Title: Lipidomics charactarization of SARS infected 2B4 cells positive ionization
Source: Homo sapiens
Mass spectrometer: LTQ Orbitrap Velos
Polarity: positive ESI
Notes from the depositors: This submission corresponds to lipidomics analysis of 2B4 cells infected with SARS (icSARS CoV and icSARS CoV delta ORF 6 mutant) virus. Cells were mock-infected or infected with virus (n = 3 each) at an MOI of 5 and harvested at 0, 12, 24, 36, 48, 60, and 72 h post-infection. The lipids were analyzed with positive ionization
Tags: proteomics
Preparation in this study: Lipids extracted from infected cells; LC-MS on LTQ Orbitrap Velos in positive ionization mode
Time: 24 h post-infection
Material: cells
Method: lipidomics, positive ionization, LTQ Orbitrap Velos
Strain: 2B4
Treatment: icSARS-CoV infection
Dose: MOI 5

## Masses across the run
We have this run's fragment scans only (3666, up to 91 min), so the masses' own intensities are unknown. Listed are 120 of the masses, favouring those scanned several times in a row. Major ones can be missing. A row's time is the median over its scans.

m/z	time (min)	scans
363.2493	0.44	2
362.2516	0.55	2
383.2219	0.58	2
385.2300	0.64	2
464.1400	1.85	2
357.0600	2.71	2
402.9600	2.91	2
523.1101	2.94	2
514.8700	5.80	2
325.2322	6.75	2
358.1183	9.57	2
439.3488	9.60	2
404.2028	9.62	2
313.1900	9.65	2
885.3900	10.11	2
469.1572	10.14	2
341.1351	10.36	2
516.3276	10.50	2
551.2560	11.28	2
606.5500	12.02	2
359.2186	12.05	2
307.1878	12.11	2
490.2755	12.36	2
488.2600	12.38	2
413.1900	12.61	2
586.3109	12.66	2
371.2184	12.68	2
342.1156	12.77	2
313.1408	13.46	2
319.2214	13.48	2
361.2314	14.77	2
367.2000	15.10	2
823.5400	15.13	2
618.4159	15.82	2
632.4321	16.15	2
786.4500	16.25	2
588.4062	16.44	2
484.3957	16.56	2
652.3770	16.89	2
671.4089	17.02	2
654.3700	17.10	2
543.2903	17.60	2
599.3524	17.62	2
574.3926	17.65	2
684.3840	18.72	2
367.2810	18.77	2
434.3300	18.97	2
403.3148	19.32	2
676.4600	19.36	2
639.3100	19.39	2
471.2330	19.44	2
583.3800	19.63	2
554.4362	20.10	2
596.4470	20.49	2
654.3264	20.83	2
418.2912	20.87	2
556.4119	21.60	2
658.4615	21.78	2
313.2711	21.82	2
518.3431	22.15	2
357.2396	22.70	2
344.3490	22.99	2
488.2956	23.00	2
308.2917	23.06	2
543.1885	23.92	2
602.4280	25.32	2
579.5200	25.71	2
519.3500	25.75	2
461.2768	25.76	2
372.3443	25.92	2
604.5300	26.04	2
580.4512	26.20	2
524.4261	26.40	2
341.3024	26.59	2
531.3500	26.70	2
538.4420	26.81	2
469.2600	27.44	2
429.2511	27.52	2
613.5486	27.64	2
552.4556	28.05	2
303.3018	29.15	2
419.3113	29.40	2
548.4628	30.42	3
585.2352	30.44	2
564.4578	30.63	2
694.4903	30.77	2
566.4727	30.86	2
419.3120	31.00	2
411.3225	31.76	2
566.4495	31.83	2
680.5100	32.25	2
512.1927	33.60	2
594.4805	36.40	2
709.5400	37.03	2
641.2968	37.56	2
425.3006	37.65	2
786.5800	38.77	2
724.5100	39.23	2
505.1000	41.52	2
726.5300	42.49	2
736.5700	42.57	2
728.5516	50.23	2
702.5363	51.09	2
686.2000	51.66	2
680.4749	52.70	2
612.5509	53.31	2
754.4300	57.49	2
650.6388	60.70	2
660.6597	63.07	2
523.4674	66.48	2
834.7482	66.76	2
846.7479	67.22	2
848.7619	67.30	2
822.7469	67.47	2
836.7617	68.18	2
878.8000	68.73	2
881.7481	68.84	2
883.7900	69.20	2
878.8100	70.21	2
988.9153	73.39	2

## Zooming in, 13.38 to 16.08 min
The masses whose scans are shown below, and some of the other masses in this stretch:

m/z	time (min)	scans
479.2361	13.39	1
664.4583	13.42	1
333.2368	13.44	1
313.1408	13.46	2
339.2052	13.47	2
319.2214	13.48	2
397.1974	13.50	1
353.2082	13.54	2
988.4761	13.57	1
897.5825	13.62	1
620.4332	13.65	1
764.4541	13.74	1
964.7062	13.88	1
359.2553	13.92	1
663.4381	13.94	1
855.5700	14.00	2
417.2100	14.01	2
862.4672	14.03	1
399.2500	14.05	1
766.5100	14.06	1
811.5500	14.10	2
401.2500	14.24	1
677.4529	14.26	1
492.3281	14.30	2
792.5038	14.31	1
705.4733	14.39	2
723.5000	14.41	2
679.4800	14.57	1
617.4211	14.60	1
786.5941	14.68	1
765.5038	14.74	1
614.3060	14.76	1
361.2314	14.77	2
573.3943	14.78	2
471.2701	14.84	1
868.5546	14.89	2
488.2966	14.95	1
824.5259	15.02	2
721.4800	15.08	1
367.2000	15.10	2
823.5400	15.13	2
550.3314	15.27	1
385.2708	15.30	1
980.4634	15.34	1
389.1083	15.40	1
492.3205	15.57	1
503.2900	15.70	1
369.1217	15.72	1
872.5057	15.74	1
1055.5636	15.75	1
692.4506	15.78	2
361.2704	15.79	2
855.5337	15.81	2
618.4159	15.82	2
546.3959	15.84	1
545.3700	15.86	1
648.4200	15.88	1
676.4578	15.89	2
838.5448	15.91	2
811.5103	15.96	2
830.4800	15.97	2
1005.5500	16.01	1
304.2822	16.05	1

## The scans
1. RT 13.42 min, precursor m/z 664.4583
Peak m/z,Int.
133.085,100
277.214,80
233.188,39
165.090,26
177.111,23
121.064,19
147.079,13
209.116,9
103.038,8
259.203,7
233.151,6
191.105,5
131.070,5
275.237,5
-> C34H66NO11+; most likely C34H62O11 as [M+NH4]+. No structure assigned. Likely class: Benzene and substituted derivatives.
Assigned peaks: 103.038 C4H7O3+; 121.064 C8H9O+; 131.070 C6H11O3+; 133.085 C6H13O3+; 147.079 C10H11O+; 165.090 C10H13O2+; 177.111 C8H17O4+; 191.105 C12H15O2+; 209.116 C12H17O3+; 233.151 C15H21O2+; 233.188 C16H25O+; 259.203 C18H27O+; 277.214 C18H29O2+
Ranked candidates for C34H62O11 [M+NH4]+: Oxtoxynol-10, CC(C)(C)CC(C)(C)c1ccc(OCCOCCOCCOCCOCCOCCOCCOCCOCCOCCO)cc1: 0.47; CCCCCCCCc1ccc(OCCOCCOCCOCCOCCOCCOCCOCCOCCOCCO)cc1: 0.09; CCCCCC(C)(C)c1ccc(OCCOCCOCCOCCOCCOCCOCCOCCOCCOCCO)cc1: 0.03; other: 0.41

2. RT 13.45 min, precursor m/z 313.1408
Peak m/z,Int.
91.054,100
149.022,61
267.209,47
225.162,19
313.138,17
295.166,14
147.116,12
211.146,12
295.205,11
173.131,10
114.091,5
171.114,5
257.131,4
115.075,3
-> Likely Benzyl butyl phthalate, CCCCOC(=O)c1ccccc1C(=O)OCc1ccccc1 or a close isomer (C19H20O4, [M+H]+). Likely class: Benzene and substituted derivatives.
Assigned peaks: 91.054 C7H7+; 147.116 C11H15+; 149.022 C8H5O3+; 171.114 C13H15+; 173.131 C13H17+; 211.146 C16H19+; 225.162 C17H21+ (loss of C2O4); 313.138 C19H21O4+ (precursor)

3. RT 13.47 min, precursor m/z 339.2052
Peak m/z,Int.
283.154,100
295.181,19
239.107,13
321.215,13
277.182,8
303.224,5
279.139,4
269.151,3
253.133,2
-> Ranked ion formulas (unconfirmed): C21H27N2O2+ 0.11.

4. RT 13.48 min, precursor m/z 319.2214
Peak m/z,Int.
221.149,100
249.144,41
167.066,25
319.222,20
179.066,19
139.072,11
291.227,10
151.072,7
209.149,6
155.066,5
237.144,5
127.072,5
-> Mass differences fit CO to 291.227. Ranked ion formulas (unconfirmed): C18H32NaO3+ 0.22.

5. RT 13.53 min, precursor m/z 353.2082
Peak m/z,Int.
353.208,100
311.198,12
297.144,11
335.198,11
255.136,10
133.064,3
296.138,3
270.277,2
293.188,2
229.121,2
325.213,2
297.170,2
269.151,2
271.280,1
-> Composition C23H29O3+; not identified further.
Assigned peaks: 133.064 C9H9O+; 229.121 C15H17O2+; 255.136 C17H19O2+ (loss of C6H10O); 269.151 C18H21O2+ (loss of C5H8O); 293.188 C21H25O+ (loss of C2H4O2); 296.138 C19H20O3+•; 311.198 C21H27O2+ (loss of C2H2O); 325.213 C22H29O2+ (loss of CO); 335.198 C23H27O2+ (loss of H2O); 353.208 C23H29O3+ (precursor)

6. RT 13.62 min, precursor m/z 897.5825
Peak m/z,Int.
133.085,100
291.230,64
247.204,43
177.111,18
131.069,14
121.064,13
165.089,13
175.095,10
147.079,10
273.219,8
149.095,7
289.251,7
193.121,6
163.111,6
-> Low-mass fragments fit 163.111 C11H15O+, 149.095 C10H13O+, 133.085 C6H13O3+, 131.069 C6H11O3+, 121.064 C8H9O+. Often a marker: 133.085 (polyethylene glycol unit); isomers are possible.

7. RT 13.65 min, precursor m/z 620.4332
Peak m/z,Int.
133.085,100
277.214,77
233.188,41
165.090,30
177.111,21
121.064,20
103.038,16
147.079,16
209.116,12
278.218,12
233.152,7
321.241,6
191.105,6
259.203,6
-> C32H62NO10+; most likely C32H58O10 as [M+NH4]+. No structure assigned. Likely class: Benzene and substituted derivatives.
Assigned peaks: 103.038 C4H7O3+; 121.064 C8H9O+; 133.085 C6H13O3+; 147.079 C10H11O+; 165.090 C10H13O2+; 177.111 C8H17O4+; 191.105 C12H15O2+; 209.116 C12H17O3+; 233.152 C15H21O2+; 233.188 C16H25O+; 259.203 C18H27O+; 277.214 C18H29O2+; 321.241 C20H33O3+
Ranked candidates for C32H58O10 [M+NH4]+: Igepal CA, CC(C)(C)CC(C)(C)c1ccc(OCCOCCOCCOCCOCCOCCOCCOCCOCCO)cc1: 0.44; CCCCCCCCc1ccc(OCCOCCOCCOCCOCCOCCOCCOCCOCCO)cc1: 0.14; other: 0.42

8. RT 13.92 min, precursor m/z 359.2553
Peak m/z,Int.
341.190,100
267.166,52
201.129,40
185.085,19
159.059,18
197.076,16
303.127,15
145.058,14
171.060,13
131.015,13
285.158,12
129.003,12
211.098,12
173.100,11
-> Composition C23H35O3+; not identified further. A better scan would help confirm this. Much of the strong signal is not assigned to this ion.

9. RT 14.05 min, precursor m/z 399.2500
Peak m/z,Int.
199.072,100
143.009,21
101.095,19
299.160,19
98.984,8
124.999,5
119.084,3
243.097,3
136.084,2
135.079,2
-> Likely Tri(butoxyethyl)phosphate, CCCCOCCOP(=O)(OCCOCCCC)OCCOCCCC (C18H39O7P, [M+H]+). Likely class: Organic phosphoric acids and derivatives.
Assigned peaks: 98.984 H4O4P+; 101.095 C6H13O+ from *CCOCCCC; 124.999 C2H6O4P+; 143.009 C2H8O5P+; 199.072 C6H16O5P+; 299.160 C12H28O6P+ from *OP(=O)(OCCOCCCC)OCCOCCCC
Ranked candidates for C18H39O7P [M+H]+: Tri(butoxyethyl)phosphate, CCCCOCCOP(=O)(OCCOCCCC)OCCOCCCC: 0.77; other: 0.23

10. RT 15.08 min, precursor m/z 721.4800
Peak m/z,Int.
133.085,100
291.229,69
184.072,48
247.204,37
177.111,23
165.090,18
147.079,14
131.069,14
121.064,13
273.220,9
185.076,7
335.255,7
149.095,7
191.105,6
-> Low-mass fragments fit 149.095 C10H13O+, 133.085 C6H13O3+, 131.069 C6H11O3+, 121.064 C8H9O+. Often a marker: 133.085 (polyethylene glycol unit); isomers are possible.

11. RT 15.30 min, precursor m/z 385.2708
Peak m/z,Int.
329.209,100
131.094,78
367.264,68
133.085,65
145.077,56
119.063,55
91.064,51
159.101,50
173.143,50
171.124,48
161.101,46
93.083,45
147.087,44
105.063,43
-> Best ion formula, uncertain: C25H37O3+. Much of the strong signal is not assigned to this ion.

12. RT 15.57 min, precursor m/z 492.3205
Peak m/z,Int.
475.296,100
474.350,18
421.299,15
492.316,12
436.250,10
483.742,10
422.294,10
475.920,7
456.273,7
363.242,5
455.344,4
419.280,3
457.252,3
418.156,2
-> Ranked ion formulas (unconfirmed): C27H46N3O3S+ 0.42.

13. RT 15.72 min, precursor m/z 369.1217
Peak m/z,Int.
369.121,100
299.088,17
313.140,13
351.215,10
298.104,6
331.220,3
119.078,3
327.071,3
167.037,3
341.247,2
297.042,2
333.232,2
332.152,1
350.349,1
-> Composition C21H22O4P+; not identified further. A better scan would help confirm this.

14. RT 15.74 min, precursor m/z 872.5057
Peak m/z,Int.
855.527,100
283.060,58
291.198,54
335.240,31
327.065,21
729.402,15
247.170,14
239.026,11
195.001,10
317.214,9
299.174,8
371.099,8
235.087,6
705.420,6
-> Best ion formula, uncertain: C48H74NO13+. A better scan would help confirm this.

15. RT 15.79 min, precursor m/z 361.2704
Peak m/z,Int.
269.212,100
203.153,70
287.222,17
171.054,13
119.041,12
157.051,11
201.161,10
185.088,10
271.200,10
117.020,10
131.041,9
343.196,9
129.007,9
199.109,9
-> Best ion formula, uncertain: C23H37O3+. A better scan would help confirm this. Much of the strong signal is not assigned to this ion.

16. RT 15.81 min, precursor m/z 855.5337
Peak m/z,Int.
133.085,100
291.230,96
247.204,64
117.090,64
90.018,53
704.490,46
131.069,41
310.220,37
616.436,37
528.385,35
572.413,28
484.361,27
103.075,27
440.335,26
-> Low-mass fragments fit 133.085 C6H13O3+, 131.069 C6H11O3+, 117.090 C6H13O2+, 103.075 C5H11O2+. Often a marker: 133.085 (polyethylene glycol unit); isomers are possible.

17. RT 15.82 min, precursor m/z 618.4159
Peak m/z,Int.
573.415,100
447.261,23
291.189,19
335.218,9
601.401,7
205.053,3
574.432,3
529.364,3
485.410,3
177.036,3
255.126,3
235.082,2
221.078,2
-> Composition C32H60NO10+; not identified further. A better scan would help confirm this. Much of the strong signal is not assigned to this ion.

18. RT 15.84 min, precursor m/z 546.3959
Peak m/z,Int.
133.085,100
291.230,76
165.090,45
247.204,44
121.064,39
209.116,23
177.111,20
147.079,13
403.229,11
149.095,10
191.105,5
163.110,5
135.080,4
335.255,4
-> Tentatively CCCCCCCCCc1ccc(OCCOCCOCCOCCOCCOCCOCCO)cc1 or a related isomer (C29H52O8, [M+NH4]+).
Assigned peaks: 121.064 C8H9O+; 135.080 C9H11O+; 147.079 C10H11O+; 149.095 C10H13O+; 163.110 C11H15O+; 165.090 C10H13O2+; 191.105 C12H15O2+; 209.116 C12H17O3+; 247.204 C17H27O+; 291.230 C19H31O2+; 403.229 C20H35O8+
Ranked candidates for C29H52O8 [M+NH4]+: CCCCCCCCCc1ccc(OCCOCCOCCOCCOCCOCCOCCO)cc1: 0.17; CCCCCCC(C)(C)c1ccc(OCCOCCOCCOCCOCCOCCOCCO)cc1: 0.17; other: 0.66

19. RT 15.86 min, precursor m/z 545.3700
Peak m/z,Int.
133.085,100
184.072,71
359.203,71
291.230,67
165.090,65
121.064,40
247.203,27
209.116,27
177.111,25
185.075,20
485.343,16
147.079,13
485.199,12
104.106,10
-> Low-mass fragments fit 133.085 C6H13O3+, 121.064 C8H9O+, 104.106 C5H14NO+. Often a marker: 133.085 (polyethylene glycol unit); isomers are possible.

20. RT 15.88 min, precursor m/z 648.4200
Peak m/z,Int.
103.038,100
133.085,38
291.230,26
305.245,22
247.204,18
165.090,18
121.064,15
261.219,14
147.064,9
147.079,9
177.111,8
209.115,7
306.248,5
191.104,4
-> Ranked ion formulas (unconfirmed): C40H58NO6+ 0.62; C33H63NO9P+ 0.13; C32H62N3O8S+ 0.11. Assuming C40H58NO6+: peaks explained: 305.245 C20H33O2+, 291.230 C19H31O2+, 261.219 C18H29O+, 247.204 C17H27O+, 209.115 C12H17O3+, 165.090 C10H13O2+, 147.079 C10H11O+, 147.064 C6H11O4+, 121.064 C8H9O+, 103.038 C4H7O3+.

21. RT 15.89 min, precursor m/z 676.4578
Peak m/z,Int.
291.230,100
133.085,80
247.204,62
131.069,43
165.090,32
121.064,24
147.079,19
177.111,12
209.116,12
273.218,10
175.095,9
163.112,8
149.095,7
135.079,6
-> Tentatively CCCCCCCCCc1ccc(OCCOCCOCCOCCOCCOCCOCCOCCOCCOCC=O)cc1 or a related isomer (C35H62O11, [M+NH4]+).
Assigned peaks: 121.064 C8H9O+; 131.069 C6H11O3+; 133.085 C6H13O3+; 135.079 C9H11O+; 147.079 C10H11O+; 149.095 C10H13O+; 165.090 C10H13O2+; 175.095 C8H15O4+; 177.111 C8H17O4+; 209.116 C12H17O3+; 247.204 C17H27O+; 273.218 C19H29O+; 291.230 C19H31O2+

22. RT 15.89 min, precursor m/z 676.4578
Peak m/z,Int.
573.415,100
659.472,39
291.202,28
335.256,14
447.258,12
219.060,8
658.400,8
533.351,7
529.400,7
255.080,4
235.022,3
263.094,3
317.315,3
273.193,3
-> Composition C35H66NO11+; not identified further. A better scan would help confirm this. Much of the strong signal is not assigned to this ion.

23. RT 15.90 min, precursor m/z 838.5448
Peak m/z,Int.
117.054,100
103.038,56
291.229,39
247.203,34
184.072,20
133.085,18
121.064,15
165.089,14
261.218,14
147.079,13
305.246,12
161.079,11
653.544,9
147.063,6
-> Tentatively CCCCCCCCCc1ccc(OCCOCCOCCOCCOCCOCCOCCOCCOCCOCCOCCOCCOCC(=O)OC)cc1 or a related isomer (C42H76O15, [M+NH4]+).
Assigned peaks: 103.038 C4H7O3+; 117.054 C5H9O3+; 121.064 C8H9O+; 133.085 C6H13O3+; 147.063 C6H11O4+; 147.079 C10H11O+; 161.079 C7H13O4+; 165.089 C10H13O2+; 247.203 C17H27O+; 261.218 C18H29O+; 291.229 C19H31O2+; 305.246 C20H33O2+
Ranked candidates for C42H76O15 [M+NH4]+: CCCCCCCCCc1ccc(OCCOCCOCCOCCOCCOCCOCCOCCOCCOCCOCCOCCOCC(=O)OC)cc1: 0.38; CCCCCCCCCc1ccc(OCCOCCOCCOCCOCCOCCOCCOCCOCCOCCOCCOCCOCCC(=O)O)cc1: 0.18; other: 0.44

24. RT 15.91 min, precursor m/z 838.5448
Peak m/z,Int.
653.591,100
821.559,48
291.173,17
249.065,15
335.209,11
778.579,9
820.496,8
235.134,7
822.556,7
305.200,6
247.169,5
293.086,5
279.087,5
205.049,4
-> Best ion formula, uncertain: C42H80NO15+. A better scan would help confirm this.
Assigned peaks: 205.049 C11H9O4+; 291.173 C21H23O+

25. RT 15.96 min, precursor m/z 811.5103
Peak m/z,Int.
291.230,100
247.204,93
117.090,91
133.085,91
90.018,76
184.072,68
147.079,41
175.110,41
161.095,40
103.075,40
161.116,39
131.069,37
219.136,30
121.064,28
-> Low-mass fragments fit 161.116 C8H17O3+, 133.085 C6H13O3+, 131.069 C6H11O3+, 121.064 C8H9O+, 117.090 C6H13O2+, 103.075 C5H11O2+. Often a marker: 133.085 (polyethylene glycol unit); isomers are possible.

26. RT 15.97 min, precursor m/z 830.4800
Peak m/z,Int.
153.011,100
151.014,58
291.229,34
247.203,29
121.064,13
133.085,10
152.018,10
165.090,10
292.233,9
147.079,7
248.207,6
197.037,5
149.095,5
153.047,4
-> Low-mass fragments fit 133.085 C6H13O3+, 121.064 C8H9O+.

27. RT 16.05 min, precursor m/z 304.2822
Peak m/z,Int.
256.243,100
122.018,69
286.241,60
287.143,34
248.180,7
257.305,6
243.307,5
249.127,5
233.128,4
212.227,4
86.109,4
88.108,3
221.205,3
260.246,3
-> Composition C17H38NO3+; not identified further. A better scan would help confirm this.

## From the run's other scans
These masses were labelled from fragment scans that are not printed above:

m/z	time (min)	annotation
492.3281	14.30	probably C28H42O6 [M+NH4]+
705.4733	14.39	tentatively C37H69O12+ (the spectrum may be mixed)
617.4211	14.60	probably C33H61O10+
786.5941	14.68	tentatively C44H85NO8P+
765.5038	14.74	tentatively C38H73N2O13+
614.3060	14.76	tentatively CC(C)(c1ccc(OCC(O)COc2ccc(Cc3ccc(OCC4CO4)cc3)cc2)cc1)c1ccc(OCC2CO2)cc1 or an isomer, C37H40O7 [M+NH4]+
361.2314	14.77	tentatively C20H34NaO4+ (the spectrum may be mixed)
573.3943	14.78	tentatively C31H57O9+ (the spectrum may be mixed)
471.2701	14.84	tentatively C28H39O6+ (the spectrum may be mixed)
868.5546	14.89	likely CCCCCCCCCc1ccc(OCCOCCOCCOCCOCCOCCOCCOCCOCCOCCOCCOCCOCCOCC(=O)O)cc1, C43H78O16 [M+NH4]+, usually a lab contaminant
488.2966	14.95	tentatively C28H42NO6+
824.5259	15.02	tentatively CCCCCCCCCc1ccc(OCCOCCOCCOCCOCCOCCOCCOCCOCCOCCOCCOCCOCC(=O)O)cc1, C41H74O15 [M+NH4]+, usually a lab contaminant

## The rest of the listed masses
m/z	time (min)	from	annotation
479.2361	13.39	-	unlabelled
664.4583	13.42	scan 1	probably C34H62O11 [M+NH4]+
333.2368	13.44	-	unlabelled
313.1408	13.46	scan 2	likely Benzyl butyl phthalate or an isomer, C19H20O4 [M+H]+, usually a lab contaminant
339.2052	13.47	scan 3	unlabelled
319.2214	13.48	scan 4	unlabelled
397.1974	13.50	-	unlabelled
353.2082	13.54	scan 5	C23H29O3+
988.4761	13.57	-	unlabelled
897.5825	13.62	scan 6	unlabelled
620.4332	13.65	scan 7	probably C32H58O10 [M+NH4]+
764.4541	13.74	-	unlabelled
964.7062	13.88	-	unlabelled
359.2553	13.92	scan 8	probably C23H35O3+ (the spectrum may be mixed)
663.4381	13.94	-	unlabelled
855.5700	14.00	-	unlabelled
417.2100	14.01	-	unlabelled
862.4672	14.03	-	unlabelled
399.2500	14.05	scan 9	likely Tri(butoxyethyl)phosphate, C18H39O7P [M+H]+, usually a lab contaminant
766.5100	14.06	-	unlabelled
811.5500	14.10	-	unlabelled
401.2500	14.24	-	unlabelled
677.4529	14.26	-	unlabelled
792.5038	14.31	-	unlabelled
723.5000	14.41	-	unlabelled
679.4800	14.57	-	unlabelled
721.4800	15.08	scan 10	unlabelled
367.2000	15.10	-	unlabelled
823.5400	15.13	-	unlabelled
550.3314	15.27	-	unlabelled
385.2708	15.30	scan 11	tentatively C25H37O3+ (the spectrum may be mixed)
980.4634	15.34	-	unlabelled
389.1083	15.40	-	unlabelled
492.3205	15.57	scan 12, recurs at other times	unlabelled (perhaps background, or a peak's tail)
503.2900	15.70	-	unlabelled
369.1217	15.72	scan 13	probably C21H22O4P+
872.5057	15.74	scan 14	tentatively C48H74NO13+
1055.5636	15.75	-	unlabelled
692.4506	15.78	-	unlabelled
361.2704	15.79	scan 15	tentatively C23H37O3+ (the spectrum may be mixed)
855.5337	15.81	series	likely a PEG-type polymer or detergent, in a series 44.026 Da apart in neutral mass
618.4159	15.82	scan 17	probably C32H60NO10+ (the spectrum may be mixed)
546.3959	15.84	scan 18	tentatively CCCCCCCCCc1ccc(OCCOCCOCCOCCOCCOCCOCCO)cc1 or an isomer, C29H52O8 [M+NH4]+, usually a lab contaminant
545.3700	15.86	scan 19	unlabelled
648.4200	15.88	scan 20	unlabelled
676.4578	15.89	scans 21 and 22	tentatively CCCCCCCCCc1ccc(OCCOCCOCCOCCOCCOCCOCCOCCOCCOCC=O)cc1 or an isomer, C35H62O11 [M+NH4]+, usually a lab contaminant
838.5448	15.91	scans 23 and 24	tentatively CCCCCCCCCc1ccc(OCCOCCOCCOCCOCCOCCOCCOCCOCCOCCOCCOCCOCC(=O)OC)cc1 or an isomer, C42H76O15 [M+NH4]+, usually a lab contaminant
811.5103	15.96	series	likely a PEG-type polymer or detergent, in a series 44.026 Da apart in neutral mass
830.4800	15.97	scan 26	unlabelled
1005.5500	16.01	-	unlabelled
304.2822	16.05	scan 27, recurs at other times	probably C17H38NO3+ (perhaps background, or a peak's tail)